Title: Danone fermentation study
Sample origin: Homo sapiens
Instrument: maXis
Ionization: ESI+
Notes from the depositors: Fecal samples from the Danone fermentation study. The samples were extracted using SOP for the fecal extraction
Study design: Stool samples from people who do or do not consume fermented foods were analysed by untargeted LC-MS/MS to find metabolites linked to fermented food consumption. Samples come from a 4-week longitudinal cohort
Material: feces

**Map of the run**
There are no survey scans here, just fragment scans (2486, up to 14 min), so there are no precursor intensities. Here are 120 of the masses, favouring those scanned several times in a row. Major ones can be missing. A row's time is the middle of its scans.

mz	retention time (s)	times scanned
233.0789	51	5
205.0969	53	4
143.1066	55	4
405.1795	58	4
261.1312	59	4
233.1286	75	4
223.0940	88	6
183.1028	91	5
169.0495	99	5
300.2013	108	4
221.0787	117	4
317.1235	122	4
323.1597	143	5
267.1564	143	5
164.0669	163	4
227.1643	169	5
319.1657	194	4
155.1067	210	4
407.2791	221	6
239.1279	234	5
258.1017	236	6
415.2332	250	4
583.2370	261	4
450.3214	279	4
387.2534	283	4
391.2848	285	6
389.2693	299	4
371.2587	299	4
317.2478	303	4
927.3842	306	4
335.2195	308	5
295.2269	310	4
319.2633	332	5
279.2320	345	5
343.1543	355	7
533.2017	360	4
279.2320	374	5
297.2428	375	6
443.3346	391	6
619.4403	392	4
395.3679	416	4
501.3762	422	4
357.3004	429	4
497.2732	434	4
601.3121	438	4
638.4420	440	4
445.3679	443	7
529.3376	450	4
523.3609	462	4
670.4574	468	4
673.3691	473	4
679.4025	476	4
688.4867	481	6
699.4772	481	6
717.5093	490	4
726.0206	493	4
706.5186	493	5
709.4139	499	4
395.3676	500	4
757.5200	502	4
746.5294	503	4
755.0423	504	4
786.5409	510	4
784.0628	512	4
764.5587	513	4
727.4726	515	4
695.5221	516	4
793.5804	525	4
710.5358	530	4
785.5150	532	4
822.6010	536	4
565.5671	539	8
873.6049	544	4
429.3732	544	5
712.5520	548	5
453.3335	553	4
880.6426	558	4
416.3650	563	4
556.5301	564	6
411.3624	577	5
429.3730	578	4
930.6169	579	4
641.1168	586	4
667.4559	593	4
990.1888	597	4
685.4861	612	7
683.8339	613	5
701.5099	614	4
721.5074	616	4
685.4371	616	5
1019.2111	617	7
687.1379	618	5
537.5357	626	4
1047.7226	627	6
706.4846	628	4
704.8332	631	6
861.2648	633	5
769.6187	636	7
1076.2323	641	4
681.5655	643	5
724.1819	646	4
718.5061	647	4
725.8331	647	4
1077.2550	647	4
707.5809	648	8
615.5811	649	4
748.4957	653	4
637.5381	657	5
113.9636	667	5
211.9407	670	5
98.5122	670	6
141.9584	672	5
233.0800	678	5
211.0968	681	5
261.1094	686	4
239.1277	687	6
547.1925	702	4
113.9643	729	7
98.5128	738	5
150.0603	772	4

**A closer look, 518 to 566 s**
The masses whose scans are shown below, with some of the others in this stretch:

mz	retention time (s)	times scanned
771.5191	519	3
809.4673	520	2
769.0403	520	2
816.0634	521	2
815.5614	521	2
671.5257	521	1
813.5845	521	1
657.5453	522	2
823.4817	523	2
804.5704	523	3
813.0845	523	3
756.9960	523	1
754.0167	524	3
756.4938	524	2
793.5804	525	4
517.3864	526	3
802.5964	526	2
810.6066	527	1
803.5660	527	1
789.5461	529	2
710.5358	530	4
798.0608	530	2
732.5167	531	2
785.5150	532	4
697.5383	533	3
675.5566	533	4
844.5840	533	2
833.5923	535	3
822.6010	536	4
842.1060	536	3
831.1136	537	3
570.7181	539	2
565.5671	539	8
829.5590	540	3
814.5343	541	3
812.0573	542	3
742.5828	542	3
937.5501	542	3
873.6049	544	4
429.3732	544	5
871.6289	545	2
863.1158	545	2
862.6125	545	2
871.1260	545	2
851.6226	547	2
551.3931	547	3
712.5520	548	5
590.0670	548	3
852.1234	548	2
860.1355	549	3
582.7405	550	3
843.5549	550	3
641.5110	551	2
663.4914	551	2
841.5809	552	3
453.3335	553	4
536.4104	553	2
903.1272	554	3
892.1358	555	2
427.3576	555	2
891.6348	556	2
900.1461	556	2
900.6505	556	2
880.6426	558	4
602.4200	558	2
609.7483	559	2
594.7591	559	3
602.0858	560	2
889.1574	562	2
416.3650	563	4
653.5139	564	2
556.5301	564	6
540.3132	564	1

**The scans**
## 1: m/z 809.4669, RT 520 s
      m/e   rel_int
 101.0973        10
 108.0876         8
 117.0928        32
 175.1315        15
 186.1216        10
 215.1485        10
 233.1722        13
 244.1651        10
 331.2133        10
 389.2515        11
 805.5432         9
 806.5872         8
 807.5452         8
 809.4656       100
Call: Best ion formula, uncertain: C43H69O14+. A better scan would help confirm this.

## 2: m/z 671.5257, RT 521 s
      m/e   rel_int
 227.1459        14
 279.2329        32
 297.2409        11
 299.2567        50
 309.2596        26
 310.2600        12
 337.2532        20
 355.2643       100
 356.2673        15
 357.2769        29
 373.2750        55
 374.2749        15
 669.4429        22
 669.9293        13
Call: The ion is C42H71O6+. A better scan would help confirm this.

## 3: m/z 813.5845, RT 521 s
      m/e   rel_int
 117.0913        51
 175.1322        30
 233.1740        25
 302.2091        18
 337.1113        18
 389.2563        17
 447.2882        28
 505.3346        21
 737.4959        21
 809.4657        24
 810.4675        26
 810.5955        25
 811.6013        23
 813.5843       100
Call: Fragments with one fitting formula: 117.0913 C6H13O2+.

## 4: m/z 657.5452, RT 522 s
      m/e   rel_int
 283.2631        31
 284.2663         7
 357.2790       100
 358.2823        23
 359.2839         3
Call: Ion C42H73O5+, likely [M+H]+ of C42H72O5; structure open. A better scan would help confirm this. Confidence 0.80.
Candidates for C42H72O5 [M+H]+, with the chance of each:
  CCCCCCCCC=CCCCCCCCC(=O)OC1CCC2(C)C(CCC3C2CC(O)C2(C)C(C(C)CCC(=O)O)CCC32)C1 (23%)
  CCCCCCCCC=CCCCCCCCC(=O)OC1CCC2(C)C(C1)CC(O)C1C2CCC2(C)C(C(C)CCC(=O)O)CCC12 (in silico) (6%)
  CCCCCCCCC=CCCCCCCCC(=O)OC1CC2CC(O)CCC2(C)C2CCC3(C)C(C(C)CCC(=O)O)CCC3C12 (3%)
  not listed (68%)

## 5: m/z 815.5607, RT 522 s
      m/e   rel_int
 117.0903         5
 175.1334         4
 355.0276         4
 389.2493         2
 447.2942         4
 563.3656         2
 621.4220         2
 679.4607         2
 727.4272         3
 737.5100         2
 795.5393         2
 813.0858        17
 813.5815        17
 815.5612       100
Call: Best ion formula, uncertain: C42H82NNaO10P+. What was isolated is the M+1 isotope of that ion.

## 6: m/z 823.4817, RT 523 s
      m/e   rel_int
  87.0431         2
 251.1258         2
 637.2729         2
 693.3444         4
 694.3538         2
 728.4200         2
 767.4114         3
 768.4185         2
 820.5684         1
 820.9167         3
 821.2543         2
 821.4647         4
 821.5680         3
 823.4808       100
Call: Best ion formula, uncertain: C42H72NaO14+. A better scan would help confirm this.

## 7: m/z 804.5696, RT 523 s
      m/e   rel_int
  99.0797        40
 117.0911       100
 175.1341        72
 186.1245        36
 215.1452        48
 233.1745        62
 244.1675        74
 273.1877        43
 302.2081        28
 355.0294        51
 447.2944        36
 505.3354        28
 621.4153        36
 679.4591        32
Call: Fragments with one fitting formula: 117.0911 C6H13O2+.

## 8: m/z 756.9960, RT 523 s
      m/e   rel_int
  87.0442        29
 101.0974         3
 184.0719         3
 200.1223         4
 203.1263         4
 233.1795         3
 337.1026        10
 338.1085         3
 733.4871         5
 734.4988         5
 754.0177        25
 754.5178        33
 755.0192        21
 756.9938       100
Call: Fragments with one fitting formula: 87.0442 C4H7O2+.

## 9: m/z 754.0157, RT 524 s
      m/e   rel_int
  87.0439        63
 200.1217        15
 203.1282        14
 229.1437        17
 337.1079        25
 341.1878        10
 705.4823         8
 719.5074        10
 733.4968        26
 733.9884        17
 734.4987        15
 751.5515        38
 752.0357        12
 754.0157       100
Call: Fragments with one fitting formula: 87.0439 C4H7O2+.

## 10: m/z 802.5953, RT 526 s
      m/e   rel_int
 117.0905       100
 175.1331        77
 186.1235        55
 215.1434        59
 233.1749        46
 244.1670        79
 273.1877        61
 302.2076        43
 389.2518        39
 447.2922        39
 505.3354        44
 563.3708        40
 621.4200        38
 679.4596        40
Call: Not annotated.

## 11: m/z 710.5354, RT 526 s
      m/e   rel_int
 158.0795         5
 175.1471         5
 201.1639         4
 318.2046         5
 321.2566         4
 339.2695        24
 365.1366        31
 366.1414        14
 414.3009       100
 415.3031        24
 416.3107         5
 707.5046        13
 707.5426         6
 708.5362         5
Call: The ion is C44H72NO6+. A better scan would help confirm this.

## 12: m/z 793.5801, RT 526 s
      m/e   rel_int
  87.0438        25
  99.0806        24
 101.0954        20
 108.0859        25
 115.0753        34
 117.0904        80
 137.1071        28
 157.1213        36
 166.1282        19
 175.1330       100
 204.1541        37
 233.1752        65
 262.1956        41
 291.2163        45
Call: Fragments with one fitting formula: 137.1071 C8H13N2+, 115.0753 C6H11O2+, 99.0806 C6H11O+, 87.0438 C4H7O2+.

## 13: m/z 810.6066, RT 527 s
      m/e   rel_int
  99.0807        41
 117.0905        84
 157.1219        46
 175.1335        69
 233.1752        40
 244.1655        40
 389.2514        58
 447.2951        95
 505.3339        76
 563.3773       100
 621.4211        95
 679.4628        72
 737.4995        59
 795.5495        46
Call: Fragments with one fitting formula: 157.1219 C9H17O2+, 99.0807 C6H11O+.

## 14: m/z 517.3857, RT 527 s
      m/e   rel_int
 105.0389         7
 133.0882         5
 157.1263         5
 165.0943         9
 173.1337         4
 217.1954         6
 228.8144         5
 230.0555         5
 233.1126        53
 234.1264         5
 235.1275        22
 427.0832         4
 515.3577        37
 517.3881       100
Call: Best ion formula, uncertain: C30H54NaO5+. A better scan would help confirm this.

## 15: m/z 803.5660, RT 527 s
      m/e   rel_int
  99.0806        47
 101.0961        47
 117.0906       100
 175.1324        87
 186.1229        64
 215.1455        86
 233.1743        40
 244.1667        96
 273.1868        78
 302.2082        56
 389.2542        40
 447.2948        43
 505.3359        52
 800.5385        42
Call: Fragments with one fitting formula: 117.0906 C6H13O2+, 101.0961 C6H13O+, 99.0806 C6H11O+.

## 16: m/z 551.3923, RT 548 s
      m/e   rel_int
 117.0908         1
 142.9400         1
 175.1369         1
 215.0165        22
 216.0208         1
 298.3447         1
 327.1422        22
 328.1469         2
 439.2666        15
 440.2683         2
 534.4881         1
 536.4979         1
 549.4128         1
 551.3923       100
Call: Peaks explained: 327.1422 C14H24NaO7+, 215.0165 C6H8NaO7+. Ion C30H56NaO7+, likely [M+Na]+ of C30H56O7; structure open. Confidence 0.83.
Candidates for C30H56O7 [M+Na]+, with the chance of each:
  tris(2-ethylhexyl) 2-hydroxypropane-1,2,3-tricarboxylate, CCCCC(CC)COC(=O)CC(O)(CC(=O)OCC(CC)CCCC)C(=O)OCC(CC)CCCC (10%)
  trioctan-3-yl 2-hydroxypropane-1,2,3-tricarboxylate, CCCCCC(CC)OC(=O)CC(O)(CC(=O)OC(CC)CCCCC)C(=O)OC(CC)CCCCC (7%)
  CC(C)(C)CC(C)(C)OC(=O)CC(O)(CC(=O)OC(C)(C)CC(C)(C)C)C(=O)OC(C)(C)CC(C)(C)C (6%)
  trioctan-4-yl 2-hydroxypropane-1,2,3-tricarboxylate, CCCCC(CCC)OC(=O)CC(O)(CC(=O)OC(CCC)CCCC)C(=O)OC(CCC)CCCC (5%)
  trioctan-2-yl 2-hydroxypropane-1,2,3-tricarboxylate, CCCCCCC(C)OC(=O)CC(O)(CC(=O)OC(C)CCCCCC)C(=O)OC(C)CCCCCC (4%)
  not listed (68%)

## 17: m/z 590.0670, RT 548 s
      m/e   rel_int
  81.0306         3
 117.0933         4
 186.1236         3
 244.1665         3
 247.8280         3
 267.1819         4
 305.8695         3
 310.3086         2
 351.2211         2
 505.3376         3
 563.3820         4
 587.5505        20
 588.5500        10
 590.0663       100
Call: Reads as inorganic or metal-containing ion. A better scan would help confirm this. Confidence 0.78.

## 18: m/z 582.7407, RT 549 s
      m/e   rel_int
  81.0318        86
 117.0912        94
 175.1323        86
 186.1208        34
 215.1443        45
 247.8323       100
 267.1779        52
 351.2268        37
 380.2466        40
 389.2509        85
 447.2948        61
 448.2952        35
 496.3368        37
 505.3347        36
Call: Fragments with one fitting formula: 117.0912 C6H13O2+.

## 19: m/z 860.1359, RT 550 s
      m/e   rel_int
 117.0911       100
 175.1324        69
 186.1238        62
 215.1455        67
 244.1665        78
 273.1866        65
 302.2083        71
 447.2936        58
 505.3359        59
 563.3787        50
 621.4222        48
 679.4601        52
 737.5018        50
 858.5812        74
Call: Fragments with one fitting formula: 117.0911 C6H13O2+.

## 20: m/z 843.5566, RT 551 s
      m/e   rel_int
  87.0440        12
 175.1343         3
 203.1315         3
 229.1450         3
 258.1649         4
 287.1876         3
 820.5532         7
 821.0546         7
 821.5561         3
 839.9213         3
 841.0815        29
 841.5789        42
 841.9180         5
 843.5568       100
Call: Fragments with one fitting formula: 87.0440 C4H7O2+.

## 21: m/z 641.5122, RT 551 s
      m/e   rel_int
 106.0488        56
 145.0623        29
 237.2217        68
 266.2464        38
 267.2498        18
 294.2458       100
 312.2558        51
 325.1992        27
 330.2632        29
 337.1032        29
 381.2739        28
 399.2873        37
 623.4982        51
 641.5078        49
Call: The ion is C36H69N2O7+. A better scan would help confirm this.

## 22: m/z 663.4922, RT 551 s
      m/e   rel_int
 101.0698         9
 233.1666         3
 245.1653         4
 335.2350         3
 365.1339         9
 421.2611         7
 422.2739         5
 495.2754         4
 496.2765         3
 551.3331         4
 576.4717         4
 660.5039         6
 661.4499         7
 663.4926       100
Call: Best ion formula, uncertain: C36H68N2NaO7+. A better scan would help confirm this.

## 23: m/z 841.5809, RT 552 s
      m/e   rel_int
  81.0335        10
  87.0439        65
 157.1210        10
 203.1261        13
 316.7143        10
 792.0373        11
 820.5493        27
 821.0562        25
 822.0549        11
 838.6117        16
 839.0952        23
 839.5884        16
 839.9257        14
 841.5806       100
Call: Fragments with one fitting formula: 87.0439 C4H7O2+, 81.0335 C5H5O+.

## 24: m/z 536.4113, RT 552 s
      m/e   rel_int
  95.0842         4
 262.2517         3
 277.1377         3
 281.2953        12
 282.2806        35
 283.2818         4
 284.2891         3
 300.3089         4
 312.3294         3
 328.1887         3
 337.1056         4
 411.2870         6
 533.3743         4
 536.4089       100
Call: Best ion formula, uncertain: C35H54NO3+. A better scan would help confirm this.

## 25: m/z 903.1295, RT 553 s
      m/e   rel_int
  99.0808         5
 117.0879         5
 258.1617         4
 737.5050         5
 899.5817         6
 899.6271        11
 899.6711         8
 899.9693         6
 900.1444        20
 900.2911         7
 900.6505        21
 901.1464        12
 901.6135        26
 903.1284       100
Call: Fragments with one fitting formula: 99.0808 C6H11O+.

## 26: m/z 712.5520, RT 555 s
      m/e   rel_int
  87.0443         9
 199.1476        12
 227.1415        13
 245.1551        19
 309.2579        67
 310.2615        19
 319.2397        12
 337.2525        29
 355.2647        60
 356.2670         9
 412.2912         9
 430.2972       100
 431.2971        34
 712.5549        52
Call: Fragment formulas: 337.2525 C24H33O+, 309.2579 C23H33+, 199.1476 C15H19+, 87.0443 C4H7O2+. The ion is C44H74NO6+.

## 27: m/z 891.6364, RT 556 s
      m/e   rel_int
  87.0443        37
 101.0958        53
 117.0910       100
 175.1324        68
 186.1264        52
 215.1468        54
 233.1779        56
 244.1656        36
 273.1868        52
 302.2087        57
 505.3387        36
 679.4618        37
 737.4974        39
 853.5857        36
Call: Fragments with one fitting formula: 117.0910 C6H13O2+, 101.0958 C6H13O+, 87.0443 C4H7O2+.

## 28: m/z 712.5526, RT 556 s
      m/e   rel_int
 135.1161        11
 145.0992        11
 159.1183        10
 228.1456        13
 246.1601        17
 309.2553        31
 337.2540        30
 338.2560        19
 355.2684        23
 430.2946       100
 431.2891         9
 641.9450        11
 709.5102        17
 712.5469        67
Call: The ion is C44H74NO6+. A better scan would help confirm this.

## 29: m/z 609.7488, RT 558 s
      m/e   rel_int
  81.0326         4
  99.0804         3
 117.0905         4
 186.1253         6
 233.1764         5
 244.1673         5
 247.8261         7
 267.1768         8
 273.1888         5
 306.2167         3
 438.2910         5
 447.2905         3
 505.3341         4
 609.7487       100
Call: Fragments with one fitting formula: 117.0905 C6H13O2+, 99.0804 C6H11O+.

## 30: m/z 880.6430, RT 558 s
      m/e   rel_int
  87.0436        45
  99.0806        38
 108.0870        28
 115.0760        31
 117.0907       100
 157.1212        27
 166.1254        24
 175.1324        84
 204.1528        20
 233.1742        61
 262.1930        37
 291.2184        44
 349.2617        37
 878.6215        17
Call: Fragments with one fitting formula: 117.0907 C6H13O2+, 99.0806 C6H11O+, 87.0436 C4H7O2+.

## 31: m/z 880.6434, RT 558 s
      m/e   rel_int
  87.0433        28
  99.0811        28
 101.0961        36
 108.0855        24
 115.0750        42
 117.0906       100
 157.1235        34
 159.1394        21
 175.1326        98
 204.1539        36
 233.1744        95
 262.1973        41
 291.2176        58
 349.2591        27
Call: Fragments with one fitting formula: 117.0906 C6H13O2+, 115.0750 C6H11O2+, 101.0961 C6H13O+.

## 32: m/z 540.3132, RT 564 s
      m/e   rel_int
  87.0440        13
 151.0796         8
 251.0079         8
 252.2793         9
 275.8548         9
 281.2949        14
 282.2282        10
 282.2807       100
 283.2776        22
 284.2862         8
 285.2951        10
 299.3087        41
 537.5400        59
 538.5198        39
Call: Fragments with one fitting formula: 87.0440 C4H7O2+.

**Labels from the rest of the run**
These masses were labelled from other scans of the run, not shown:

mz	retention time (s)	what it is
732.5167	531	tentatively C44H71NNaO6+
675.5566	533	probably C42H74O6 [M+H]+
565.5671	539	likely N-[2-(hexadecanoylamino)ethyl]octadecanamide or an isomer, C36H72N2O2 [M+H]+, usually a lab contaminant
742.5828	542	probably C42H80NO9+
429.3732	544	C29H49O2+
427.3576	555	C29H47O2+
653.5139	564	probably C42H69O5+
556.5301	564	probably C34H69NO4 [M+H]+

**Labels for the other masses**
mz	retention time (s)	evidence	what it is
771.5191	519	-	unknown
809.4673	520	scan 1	tentatively C43H69O14+
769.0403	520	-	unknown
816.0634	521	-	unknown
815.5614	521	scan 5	perhaps an isotope peak of C42H82NNaO10P+
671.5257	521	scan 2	probably C42H71O6+
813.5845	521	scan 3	unknown
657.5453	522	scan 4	probably C42H72O5 [M+H]+
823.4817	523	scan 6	tentatively C42H72NaO14+
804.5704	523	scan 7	unknown
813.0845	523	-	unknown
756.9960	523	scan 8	unknown
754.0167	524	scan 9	unknown
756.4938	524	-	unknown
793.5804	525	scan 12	unknown
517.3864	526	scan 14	tentatively C30H54NaO5+
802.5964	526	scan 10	unknown
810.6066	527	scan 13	unknown
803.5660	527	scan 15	unknown
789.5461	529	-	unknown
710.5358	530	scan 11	probably C44H72NO6+
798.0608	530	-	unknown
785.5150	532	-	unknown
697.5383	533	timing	probably [M+Na]+ of the molecule that gives 675.5566 (C42H74O6)
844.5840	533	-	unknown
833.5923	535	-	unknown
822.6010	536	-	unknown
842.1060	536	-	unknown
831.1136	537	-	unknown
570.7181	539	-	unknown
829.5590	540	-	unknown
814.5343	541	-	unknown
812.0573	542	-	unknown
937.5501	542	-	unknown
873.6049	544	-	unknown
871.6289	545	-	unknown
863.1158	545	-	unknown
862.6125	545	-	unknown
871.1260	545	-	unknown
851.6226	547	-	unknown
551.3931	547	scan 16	probably C30H56O7 [M+Na]+
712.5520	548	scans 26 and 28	probably C44H74NO6+
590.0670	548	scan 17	probably an inorganic or metal-containing ion
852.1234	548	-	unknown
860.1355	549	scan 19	unknown
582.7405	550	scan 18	unknown
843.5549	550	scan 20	unknown
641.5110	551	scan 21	probably C36H69N2O7+
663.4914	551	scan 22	tentatively C36H68N2NaO7+
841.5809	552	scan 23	unknown
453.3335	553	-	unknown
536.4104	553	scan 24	tentatively C35H54NO3+
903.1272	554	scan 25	unknown
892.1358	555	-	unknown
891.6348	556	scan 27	unknown
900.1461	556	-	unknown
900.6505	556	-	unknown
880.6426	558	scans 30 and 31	unknown
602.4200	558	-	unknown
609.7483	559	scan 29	unknown
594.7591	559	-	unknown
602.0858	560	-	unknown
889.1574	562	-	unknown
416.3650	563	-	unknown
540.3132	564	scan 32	unknown

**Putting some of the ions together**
- At 533 s, 2 masses probably come from one molecule, C42H74O6: 675.5566 [M+H]+ and 697.5383 [M+Na]+.